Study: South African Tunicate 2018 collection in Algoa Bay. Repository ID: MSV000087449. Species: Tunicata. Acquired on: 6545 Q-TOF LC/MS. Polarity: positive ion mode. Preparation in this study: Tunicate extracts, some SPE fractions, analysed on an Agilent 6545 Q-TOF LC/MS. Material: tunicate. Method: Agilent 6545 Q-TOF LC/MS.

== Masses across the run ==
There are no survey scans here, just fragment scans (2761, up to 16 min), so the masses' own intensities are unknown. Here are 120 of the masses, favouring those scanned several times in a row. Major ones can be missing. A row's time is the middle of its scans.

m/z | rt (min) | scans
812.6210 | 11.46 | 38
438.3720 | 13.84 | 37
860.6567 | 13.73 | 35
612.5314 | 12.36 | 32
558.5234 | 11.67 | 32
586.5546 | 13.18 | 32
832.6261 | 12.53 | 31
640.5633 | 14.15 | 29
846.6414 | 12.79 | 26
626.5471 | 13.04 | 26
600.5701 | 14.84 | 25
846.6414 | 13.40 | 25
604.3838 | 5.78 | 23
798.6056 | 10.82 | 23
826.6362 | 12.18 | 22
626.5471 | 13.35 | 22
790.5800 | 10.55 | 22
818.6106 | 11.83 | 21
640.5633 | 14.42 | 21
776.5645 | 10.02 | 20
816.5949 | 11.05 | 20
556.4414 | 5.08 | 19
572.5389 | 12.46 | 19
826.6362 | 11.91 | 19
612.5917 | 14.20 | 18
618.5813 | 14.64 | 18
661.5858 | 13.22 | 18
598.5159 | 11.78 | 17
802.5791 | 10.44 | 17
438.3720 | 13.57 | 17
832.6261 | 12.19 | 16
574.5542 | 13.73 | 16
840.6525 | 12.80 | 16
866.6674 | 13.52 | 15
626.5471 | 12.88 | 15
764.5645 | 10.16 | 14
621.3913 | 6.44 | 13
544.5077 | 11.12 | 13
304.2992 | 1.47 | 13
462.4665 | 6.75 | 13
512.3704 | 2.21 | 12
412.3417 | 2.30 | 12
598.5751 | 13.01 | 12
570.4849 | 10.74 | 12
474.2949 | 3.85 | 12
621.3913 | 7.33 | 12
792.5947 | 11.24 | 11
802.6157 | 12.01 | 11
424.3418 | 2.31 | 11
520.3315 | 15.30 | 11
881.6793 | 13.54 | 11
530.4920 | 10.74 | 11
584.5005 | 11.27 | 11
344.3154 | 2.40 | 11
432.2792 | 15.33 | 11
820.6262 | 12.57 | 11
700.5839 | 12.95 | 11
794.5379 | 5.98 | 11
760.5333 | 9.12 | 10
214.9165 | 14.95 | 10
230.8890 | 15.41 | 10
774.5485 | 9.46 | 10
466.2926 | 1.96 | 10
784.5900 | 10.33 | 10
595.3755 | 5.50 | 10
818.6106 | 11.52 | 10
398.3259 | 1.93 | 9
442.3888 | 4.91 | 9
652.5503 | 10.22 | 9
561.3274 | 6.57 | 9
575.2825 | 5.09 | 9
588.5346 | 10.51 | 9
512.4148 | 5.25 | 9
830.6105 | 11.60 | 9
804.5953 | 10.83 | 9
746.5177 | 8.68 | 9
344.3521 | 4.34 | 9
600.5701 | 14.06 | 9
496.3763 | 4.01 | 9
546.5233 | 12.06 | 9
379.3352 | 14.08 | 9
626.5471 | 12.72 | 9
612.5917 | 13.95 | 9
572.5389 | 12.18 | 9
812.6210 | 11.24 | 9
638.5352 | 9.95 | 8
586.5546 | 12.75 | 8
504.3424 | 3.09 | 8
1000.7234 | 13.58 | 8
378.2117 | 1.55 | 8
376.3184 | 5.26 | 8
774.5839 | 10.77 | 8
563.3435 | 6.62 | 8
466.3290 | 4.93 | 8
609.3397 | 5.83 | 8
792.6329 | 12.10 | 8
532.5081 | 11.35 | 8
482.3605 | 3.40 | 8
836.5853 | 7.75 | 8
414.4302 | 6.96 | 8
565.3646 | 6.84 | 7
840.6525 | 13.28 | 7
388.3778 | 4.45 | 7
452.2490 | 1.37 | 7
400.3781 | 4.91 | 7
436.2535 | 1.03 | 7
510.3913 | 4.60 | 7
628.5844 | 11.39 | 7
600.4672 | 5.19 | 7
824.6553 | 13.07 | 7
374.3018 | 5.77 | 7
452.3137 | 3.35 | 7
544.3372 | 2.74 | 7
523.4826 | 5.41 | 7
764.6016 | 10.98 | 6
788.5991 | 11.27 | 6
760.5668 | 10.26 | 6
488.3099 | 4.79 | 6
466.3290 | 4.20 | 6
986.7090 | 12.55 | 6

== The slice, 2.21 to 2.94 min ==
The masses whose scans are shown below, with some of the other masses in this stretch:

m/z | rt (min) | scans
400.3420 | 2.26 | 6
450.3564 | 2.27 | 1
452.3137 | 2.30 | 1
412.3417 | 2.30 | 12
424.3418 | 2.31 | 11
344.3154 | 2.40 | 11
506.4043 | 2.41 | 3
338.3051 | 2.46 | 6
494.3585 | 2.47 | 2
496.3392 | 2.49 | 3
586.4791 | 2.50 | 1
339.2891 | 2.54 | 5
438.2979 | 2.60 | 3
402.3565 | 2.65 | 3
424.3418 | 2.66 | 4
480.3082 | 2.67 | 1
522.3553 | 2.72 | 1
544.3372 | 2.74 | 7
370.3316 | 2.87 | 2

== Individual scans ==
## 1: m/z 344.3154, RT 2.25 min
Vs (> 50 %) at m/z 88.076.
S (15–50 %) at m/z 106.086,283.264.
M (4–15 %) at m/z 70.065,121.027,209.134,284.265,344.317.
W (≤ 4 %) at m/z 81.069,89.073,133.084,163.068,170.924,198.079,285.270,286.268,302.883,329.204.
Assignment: Tentatively N,N-bis(2-hydroxyethyl)hexadecanamide, CCCCCCCCCCCCCCCC(=O)N(CCO)CCO or a related isomer (C20H41NO3, [M+H]+).
Peak assignments:
m/z 344.317 precursor
m/z 283.264 C18H35O2+ (C2H7NO lost)
m/z 106.086 C4H12NO2+
m/z 88.076 C4H10NO+
m/z 70.065 C4H8N+

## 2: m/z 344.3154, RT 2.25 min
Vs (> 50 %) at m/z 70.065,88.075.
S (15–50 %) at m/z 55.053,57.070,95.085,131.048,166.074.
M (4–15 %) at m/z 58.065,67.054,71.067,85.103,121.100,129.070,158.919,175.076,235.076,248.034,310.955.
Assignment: Ion C20H42NO3+, likely [M+H]+ of C20H41NO3; structure open.
Peak assignments:
m/z 121.100 C9H13+
m/z 95.085 C7H11+
m/z 88.075 C4H10NO+
m/z 70.065 C4H8N+
m/z 67.054 C5H7+
m/z 58.065 C3H8N+
m/z 57.070 C4H9+

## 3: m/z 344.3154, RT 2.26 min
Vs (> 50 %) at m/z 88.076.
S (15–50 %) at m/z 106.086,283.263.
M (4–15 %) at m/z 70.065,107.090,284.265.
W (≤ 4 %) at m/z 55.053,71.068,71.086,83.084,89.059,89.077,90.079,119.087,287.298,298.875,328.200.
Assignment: Tentatively N,N-bis(2-hydroxyethyl)hexadecanamide, CCCCCCCCCCCCCCCC(=O)N(CCO)CCO or a related isomer (C20H41NO3, [M+H]+). Likely class: Fatty Acyls.
Peak assignments:
m/z 283.263 C18H35O2+ (C2H7NO lost)
m/z 106.086 C4H12NO2+
m/z 88.076 C4H10NO+
m/z 70.065 C4H8N+

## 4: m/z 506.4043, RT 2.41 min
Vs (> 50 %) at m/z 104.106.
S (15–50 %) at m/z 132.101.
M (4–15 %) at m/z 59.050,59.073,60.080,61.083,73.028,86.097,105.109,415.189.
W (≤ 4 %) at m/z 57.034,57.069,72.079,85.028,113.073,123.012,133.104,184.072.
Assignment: Ranked ion formulas (unconfirmed): C27H56NO7+ 0.63. Fragments with one fitting formula: 104.106 C5H14NO+, 86.097 C5H12N+, 73.028 C3H5O2+, 60.080 C3H10N+.

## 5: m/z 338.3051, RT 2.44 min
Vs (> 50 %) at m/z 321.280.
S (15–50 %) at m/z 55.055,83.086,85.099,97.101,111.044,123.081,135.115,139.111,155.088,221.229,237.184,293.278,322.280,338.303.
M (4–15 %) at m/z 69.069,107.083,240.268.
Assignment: Best ion formula, uncertain: C21H40NO2+.

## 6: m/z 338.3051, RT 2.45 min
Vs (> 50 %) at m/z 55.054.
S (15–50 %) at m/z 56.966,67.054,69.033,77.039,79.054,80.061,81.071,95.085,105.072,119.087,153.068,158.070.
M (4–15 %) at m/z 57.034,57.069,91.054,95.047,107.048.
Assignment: Composition C21H40NO2+; not identified further.
Peak assignments:
m/z 95.085 C7H11+
m/z 91.054 C7H7+
m/z 81.071 C6H9+
m/z 79.054 C6H7+
m/z 77.039 C6H5+
m/z 69.033 C4H5O+
m/z 67.054 C5H7+
m/z 57.069 C4H9+
m/z 57.034 C3H5O+
m/z 55.054 C4H7+

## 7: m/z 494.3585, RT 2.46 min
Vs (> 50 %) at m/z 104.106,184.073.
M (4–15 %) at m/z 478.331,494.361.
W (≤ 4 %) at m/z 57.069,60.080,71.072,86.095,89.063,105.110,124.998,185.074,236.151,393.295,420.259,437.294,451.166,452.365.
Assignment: Lipid LPC O-17:1 (C25H52NO6P, [M+H]+); chains and positions are not fixed.
Peak assignments:
m/z 494.361 precursor
m/z 184.073 C5H15NO4P+
m/z 104.106 C5H14NO+

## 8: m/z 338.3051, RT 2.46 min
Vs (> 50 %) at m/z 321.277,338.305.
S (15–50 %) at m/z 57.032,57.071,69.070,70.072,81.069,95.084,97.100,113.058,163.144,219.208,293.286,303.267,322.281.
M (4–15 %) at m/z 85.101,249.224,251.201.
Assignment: Composition C21H40NO2+; not identified further.
Peak assignments:
m/z 338.305 precursor
m/z 321.277 C21H37O2+ (NH3 lost)
m/z 303.267 C21H35O+ (H2O + NH3 lost)
m/z 251.201 C16H27O2+ (C5H13N lost)
m/z 113.058 C6H9O2+
m/z 97.100 C7H13+
m/z 95.084 C7H11+
m/z 85.101 C6H13+
m/z 81.069 C6H9+
m/z 69.070 C5H9+
m/z 57.032 C3H5O+

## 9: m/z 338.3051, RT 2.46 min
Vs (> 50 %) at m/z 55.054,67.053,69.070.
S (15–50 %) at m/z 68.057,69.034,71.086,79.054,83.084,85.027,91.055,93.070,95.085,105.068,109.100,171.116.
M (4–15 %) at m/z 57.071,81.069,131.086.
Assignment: Composition C21H40NO2+; not identified further.
Peak assignments:
m/z 171.116 C13H15+
m/z 131.086 C10H11+
m/z 95.085 C7H11+
m/z 93.070 C7H9+
m/z 91.055 C7H7+
m/z 81.069 C6H9+
m/z 79.054 C6H7+
m/z 71.086 C5H11+
m/z 69.070 C5H9+
m/z 69.034 C4H5O+
m/z 67.053 C5H7+
m/z 55.054 C4H7+

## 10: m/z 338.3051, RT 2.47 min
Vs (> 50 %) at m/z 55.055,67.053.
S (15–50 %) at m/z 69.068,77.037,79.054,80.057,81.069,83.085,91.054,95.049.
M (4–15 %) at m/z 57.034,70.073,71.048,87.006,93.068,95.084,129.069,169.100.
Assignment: Composition C21H40NO2+; not identified further.
Peak assignments:
m/z 129.069 C10H9+
m/z 95.049 C6H7O+
m/z 91.054 C7H7+
m/z 83.085 C6H11+
m/z 81.069 C6H9+
m/z 79.054 C6H7+
m/z 77.037 C6H5+
m/z 71.048 C4H7O+
m/z 67.053 C5H7+
m/z 57.034 C3H5O+
m/z 55.055 C4H7+

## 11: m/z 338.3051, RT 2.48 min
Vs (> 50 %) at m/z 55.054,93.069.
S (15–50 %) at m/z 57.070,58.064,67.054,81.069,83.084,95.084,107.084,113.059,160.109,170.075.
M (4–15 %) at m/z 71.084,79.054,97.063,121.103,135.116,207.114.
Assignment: Composition C21H40NO2+; not identified further.
Peak assignments:
m/z 135.116 C10H15+
m/z 113.059 C6H9O2+
m/z 95.084 C7H11+
m/z 93.069 C7H9+
m/z 81.069 C6H9+
m/z 79.054 C6H7+
m/z 67.054 C5H7+
m/z 57.070 C4H9+
m/z 55.054 C4H7+

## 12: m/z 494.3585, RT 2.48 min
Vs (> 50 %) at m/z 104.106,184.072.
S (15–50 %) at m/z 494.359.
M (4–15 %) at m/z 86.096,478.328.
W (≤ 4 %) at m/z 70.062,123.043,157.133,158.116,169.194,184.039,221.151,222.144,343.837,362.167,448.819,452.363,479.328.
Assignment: Probably LPC O-17:1, C25H52NO6P, as [M+H]+.
Peak assignments:
m/z 494.359 precursor
m/z 478.328 C24H49NO6P+ (CH4 lost)
m/z 184.072 C5H15NO4P+
m/z 104.106 C5H14NO+
m/z 86.096 C5H12N+

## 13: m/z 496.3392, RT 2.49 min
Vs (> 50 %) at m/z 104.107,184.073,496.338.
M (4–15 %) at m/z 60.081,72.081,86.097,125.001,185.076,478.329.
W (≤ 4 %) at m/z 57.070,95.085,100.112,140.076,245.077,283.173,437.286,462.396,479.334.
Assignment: [M+H]+ of LPC 16:0, C24H50NO7P (rule-based lipid annotation).
Peak assignments:
m/z 496.338 precursor
m/z 478.329 C24H49NO6P+ (H2O lost)
m/z 184.073 C5H15NO4P+
m/z 104.107 C5H14NO+
m/z 86.097 C5H12N+
m/z 72.081 C4H10N+
m/z 60.081 C3H10N+

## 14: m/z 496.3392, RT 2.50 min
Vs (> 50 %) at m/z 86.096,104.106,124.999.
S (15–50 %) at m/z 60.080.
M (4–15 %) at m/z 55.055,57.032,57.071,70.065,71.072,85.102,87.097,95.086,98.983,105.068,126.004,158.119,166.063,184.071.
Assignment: Tentative: LPC 16:0 (C24H51NO7P, [M]+). The spectrum gives chain length, not branching or attachment site.
Peak assignments:
m/z 124.999 C2H6O4P+
m/z 104.106 C5H14NO+
m/z 98.983 H4O4P+
m/z 95.086 C7H11+
m/z 86.096 C5H12N+
m/z 60.080 C3H10N+
m/z 57.032 C3H5O+

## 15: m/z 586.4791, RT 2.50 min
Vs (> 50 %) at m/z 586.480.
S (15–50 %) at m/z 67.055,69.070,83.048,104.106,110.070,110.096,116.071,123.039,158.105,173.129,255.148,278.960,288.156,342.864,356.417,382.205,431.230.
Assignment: Fragments with one fitting formula: 110.096 C7H12N+, 110.070 C5H8N3+, 104.106 C5H14NO+, 69.070 C5H9+.

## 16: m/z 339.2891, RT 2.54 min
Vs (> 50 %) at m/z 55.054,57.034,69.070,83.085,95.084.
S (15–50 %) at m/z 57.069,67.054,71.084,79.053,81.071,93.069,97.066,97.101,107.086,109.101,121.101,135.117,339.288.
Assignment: Composition C21H39O3+; not identified further.
Peak assignments:
m/z 339.288 precursor
m/z 135.117 C10H15+
m/z 121.101 C9H13+
m/z 109.101 C8H13+
m/z 107.086 C8H11+
m/z 97.101 C7H13+
m/z 95.084 C7H11+
m/z 93.069 C7H9+
m/z 83.085 C6H11+
m/z 79.053 C6H7+
m/z 71.084 C5H11+
m/z 69.070 C5H9+
m/z 67.054 C5H7+
m/z 57.069 C4H9+
m/z 57.034 C3H5O+
m/z 55.054 C4H7+

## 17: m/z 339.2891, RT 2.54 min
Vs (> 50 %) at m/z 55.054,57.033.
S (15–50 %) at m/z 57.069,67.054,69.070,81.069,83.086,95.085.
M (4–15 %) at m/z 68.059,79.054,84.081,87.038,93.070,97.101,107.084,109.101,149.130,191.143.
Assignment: Level 4: C21H39O3+.
Peak assignments:
m/z 109.101 C8H13+
m/z 107.084 C8H11+
m/z 97.101 C7H13+
m/z 95.085 C7H11+
m/z 93.070 C7H9+
m/z 83.086 C6H11+
m/z 81.069 C6H9+
m/z 79.054 C6H7+
m/z 69.070 C5H9+
m/z 67.054 C5H7+
m/z 57.069 C4H9+
m/z 57.033 C3H5O+
m/z 55.054 C4H7+

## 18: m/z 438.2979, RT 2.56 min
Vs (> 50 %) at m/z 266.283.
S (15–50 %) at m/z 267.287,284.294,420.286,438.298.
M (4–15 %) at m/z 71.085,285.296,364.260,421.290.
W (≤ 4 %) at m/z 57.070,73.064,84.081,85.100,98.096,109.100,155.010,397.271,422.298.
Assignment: [M+H]+ of C21H44NO6P. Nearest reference: LPE O-16:1; the fit is partial.
Peak assignments:
m/z 438.298 precursor
m/z 420.286 C21H43NO5P+ (H2O lost)
m/z 364.260 C18H39NO4P+ (C3H6O2 lost)
m/z 284.294 C18H38NO+
m/z 266.283 C18H36N+
m/z 155.010 C3H8O5P+
m/z 98.096 C6H12N+
m/z 85.100 C6H13+
m/z 84.081 C5H10N+

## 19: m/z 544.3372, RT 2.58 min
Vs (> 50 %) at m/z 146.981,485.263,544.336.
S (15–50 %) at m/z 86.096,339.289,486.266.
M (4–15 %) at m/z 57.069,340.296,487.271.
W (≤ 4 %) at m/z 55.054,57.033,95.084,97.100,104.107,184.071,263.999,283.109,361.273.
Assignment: Ion C26H52NNaO7P+, likely [M+Na]+ of C26H52NO7P; structure open. Likely class: Glycerophospholipids.
Peak assignments:
m/z 544.336 precursor
m/z 485.263 C23H43NaO7P+ (C3H9N lost)
m/z 339.289 C21H39O3+
m/z 146.981 C2H5NaO4P+
m/z 86.096 C5H12N+
m/z 57.069 C4H9+

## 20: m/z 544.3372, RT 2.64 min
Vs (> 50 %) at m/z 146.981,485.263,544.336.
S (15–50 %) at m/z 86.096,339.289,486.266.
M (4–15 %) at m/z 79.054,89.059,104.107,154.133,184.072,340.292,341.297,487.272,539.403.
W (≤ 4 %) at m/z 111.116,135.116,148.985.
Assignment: Ion C26H52NNaO7P+, likely [M+Na]+ of C26H52NO7P; structure open.
Peak assignments:
m/z 544.336 precursor
m/z 485.263 C23H43NaO7P+ (C3H9N lost)
m/z 339.289 C21H39O3+
m/z 146.981 C2H5NaO4P+
m/z 104.107 C5H14NO+
m/z 86.096 C5H12N+
m/z 79.054 C6H7+

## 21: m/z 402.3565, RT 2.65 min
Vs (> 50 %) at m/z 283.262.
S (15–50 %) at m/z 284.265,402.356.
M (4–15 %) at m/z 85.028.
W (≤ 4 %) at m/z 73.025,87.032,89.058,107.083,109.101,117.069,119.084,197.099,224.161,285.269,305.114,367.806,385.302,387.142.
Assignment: Tentatively 2-hexadecanoyloxyethyl-bis(2-hydroxyethyl)-methylazanium, CCCCCCCCCCCCCCCC(=O)OCC[N+](C)(CCO)CCO or a related isomer (C23H48NO4, [M]+). A better scan would help confirm this.
Peak assignments:
m/z 402.356 precursor
m/z 283.262 C18H35O2+
m/z 85.028 C4H5O2+

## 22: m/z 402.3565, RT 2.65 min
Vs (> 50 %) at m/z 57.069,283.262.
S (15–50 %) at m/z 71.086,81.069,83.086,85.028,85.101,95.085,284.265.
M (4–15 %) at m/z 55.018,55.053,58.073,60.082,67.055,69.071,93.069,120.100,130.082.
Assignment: Composition C23H48NO4+; not identified further.
Peak assignments:
m/z 283.262 C18H35O2+
m/z 95.085 C7H11+
m/z 93.069 C7H9+
m/z 85.101 C6H13+
m/z 85.028 C4H5O2+
m/z 81.069 C6H9+
m/z 71.086 C5H11+
m/z 67.055 C5H7+
m/z 57.069 C4H9+
m/z 55.053 C4H7+
m/z 55.018 C3H3O+
Candidates for C23H48NO4 [M]+, with the chance of each:
2-hexadecanoyloxyethyl-bis(2-hydroxyethyl)-methylazanium, CCCCCCCCCCCCCCCC(=O)OCC[N+](C)(CCO)CCO 37%
none of these 63%

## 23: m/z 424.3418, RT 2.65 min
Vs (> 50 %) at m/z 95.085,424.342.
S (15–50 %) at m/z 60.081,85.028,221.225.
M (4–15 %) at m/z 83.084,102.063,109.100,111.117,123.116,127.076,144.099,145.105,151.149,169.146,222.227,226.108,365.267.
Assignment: acylcarnitine; CAR 18:2; C25H45NO4; [M+H]+. The chain is known only by its carbons and double bonds.
Peak assignments:
m/z 424.342 precursor
m/z 365.267 C22H37O4+ (C3H9N lost)
m/z 221.225 C16H29+
m/z 127.076 C7H11O2+
m/z 123.116 C9H15+
m/z 109.100 C8H13+
m/z 95.085 C7H11+
m/z 85.028 C4H5O2+
m/z 83.084 C6H11+
m/z 60.081 C3H10N+

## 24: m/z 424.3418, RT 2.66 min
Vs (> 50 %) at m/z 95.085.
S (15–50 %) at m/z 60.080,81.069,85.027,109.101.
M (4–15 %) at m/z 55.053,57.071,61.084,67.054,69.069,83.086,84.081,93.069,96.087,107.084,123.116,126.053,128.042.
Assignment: Composition C25H46NO4+; not identified further.
Peak assignments:
m/z 123.116 C9H15+
m/z 109.101 C8H13+
m/z 95.085 C7H11+
m/z 93.069 C7H9+
m/z 85.027 C4H5O2+
m/z 84.081 C5H10N+
m/z 81.069 C6H9+
m/z 69.069 C5H9+
m/z 67.054 C5H7+
m/z 60.080 C3H10N+
m/z 57.071 C4H9+
m/z 55.053 C4H7+

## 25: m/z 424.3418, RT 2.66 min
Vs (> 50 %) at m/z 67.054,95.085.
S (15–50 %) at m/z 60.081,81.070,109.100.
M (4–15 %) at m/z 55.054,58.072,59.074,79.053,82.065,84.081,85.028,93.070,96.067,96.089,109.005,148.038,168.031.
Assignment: Composition C25H46NO4+; not identified further.
Peak assignments:
m/z 148.038 C8H6NO2+
m/z 109.100 C8H13+
m/z 95.085 C7H11+
m/z 93.070 C7H9+
m/z 85.028 C4H5O2+
m/z 84.081 C5H10N+
m/z 82.065 C5H8N+
m/z 81.070 C6H9+
m/z 79.053 C6H7+
m/z 67.054 C5H7+
m/z 60.081 C3H10N+
m/z 55.054 C4H7+

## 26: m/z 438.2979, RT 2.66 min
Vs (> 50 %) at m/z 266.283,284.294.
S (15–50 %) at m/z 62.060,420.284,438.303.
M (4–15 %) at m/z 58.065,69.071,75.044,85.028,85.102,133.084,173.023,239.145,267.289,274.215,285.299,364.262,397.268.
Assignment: Probably LPE O-16:1, C21H44NO6P, as [M+H]+.
Peak assignments:
m/z 420.284 C21H43NO5P+ (H2O lost)
m/z 397.268 C19H42O6P+ (C2H3N lost)
m/z 284.294 C18H38NO+
m/z 274.215 C18H28NO+
m/z 266.283 C18H36N+
m/z 85.102 C6H13+
m/z 85.028 C4H5O2+
m/z 75.044 C3H7O2+
m/z 69.071 C5H9+
m/z 62.060 C2H8NO+
m/z 58.065 C3H8N+

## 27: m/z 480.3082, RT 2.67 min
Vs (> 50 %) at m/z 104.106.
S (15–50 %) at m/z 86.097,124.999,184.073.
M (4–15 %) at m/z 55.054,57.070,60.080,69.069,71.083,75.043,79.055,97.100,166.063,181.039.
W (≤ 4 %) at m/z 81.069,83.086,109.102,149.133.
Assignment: Ion C23H47NO7P+, likely [M+H]+ of C23H46NO7P; structure open.
Peak assignments:
m/z 184.073 C5H15NO4P+
m/z 166.063 C5H13NO3P+
m/z 124.999 C2H6O4P+
m/z 104.106 C5H14NO+
m/z 97.100 C7H13+
m/z 86.097 C5H12N+
m/z 75.043 C3H7O2+
m/z 69.069 C5H9+
m/z 60.080 C3H10N+
m/z 57.070 C4H9+
m/z 55.054 C4H7+

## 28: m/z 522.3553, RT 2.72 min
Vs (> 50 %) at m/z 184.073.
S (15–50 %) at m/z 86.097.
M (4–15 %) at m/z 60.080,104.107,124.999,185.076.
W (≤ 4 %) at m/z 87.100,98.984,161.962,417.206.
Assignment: Elutes with scan 19, and the two masses fit one molecule, C26H52NO7P, as [M+Na]+ there and [M+H]+ here. Level 3: LPC 18:1 | C26H52NO7P | [M+H]+.
Peak assignments:
m/z 184.073 C5H15NO4P+
m/z 124.999 C2H6O4P+
m/z 104.107 C5H14NO+
m/z 86.097 C5H12N+
m/z 60.080 C3H10N+

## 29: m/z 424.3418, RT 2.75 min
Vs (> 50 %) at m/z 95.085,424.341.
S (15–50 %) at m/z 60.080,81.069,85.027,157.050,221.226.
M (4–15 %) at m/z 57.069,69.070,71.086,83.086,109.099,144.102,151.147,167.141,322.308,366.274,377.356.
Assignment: Composition C25H46NO4+; not identified further. Likely class: Fatty Acyls.
Peak assignments:
m/z 424.341 precursor
m/z 366.274 C22H38O4+•
m/z 322.308 C21H40NO+
m/z 221.226 C16H29+
m/z 157.050 C7H9O4+
m/z 151.147 C11H19+
m/z 95.085 C7H11+
m/z 85.027 C4H5O2+
m/z 83.086 C6H11+
m/z 81.069 C6H9+
m/z 71.086 C5H11+
m/z 69.070 C5H9+
m/z 60.080 C3H10N+
m/z 57.069 C4H9+

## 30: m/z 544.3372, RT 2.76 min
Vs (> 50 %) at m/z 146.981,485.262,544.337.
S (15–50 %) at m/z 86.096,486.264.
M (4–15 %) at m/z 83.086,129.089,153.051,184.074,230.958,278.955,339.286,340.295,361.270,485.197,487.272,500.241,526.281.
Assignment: Comes out with scan 28, and the two masses fit one molecule, C26H52NO7P, as [M+H]+ there and [M+Na]+ here. Probably LPC 18:1, C26H52NO7P, as [M+Na]+. A better scan would help confirm this.
Peak assignments:
m/z 544.337 precursor
m/z 485.262 C23H43NaO7P+ (C3H9N lost)
m/z 361.270 C21H38NaO3+
m/z 153.051 C6H10NaO3+
m/z 146.981 C2H5NaO4P+
m/z 86.096 C5H12N+
m/z 83.086 C6H11+

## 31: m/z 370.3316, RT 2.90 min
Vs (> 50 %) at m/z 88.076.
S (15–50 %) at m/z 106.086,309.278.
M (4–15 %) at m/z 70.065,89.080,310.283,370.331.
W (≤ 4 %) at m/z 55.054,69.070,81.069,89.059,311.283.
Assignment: Probably FA 18:1 amide of diethanolamine, C22H43NO3, as [M+H]+.
Peak assignments:
m/z 370.331 precursor
m/z 309.278 C20H37O2+ (C2H7NO lost)
m/z 106.086 C4H12NO2+
m/z 88.076 C4H10NO+
m/z 70.065 C4H8N+

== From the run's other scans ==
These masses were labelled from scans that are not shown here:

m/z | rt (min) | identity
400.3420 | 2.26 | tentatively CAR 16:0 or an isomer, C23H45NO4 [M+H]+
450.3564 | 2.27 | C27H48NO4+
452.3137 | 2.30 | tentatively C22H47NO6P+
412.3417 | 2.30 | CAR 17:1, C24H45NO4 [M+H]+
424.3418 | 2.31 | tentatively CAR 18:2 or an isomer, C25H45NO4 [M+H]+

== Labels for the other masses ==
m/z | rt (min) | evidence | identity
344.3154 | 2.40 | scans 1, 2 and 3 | tentatively N,N-bis(2-hydroxyethyl)hexadecanamide or an isomer, C20H41NO3 [M+H]+, usually a lab contaminant
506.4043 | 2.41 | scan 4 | unknown
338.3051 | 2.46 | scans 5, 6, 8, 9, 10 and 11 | tentatively C21H40NO2+
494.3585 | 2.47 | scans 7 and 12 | LPC O-17:1, C25H52NO6P [M+H]+
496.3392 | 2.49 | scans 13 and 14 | LPC 16:0, C24H50NO7P [M+H]+
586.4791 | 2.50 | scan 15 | unknown
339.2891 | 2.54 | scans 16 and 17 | C21H39O3+
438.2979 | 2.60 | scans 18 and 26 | likely LPE O-16:1, C21H44NO6P [M+H]+
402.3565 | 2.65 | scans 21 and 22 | tentatively 2-hexadecanoyloxyethyl-bis(2-hydroxyethyl)-methylazanium or an isomer, C23H48NO4 [M]+, usually a lab contaminant
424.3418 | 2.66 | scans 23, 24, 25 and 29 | CAR 18:2, C25H45NO4 [M+H]+
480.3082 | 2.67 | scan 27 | probably C23H46NO7P [M+H]+
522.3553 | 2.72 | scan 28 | LPC 18:1, C26H52NO7P [M+H]+
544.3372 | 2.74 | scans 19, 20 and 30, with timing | probably [M+Na]+ of the molecule that gives 522.3553 (LPC 18:1)
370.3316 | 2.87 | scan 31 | likely FA 18:1 amide of diethanolamine, C22H43NO3 [M+H]+, usually a lab contaminant

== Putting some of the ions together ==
- At 2.72 min, 2 masses probably come from one molecule, LPC 18:1 (C26H52NO7P): 522.3553 [M+H]+ and 544.3372 [M+Na]+.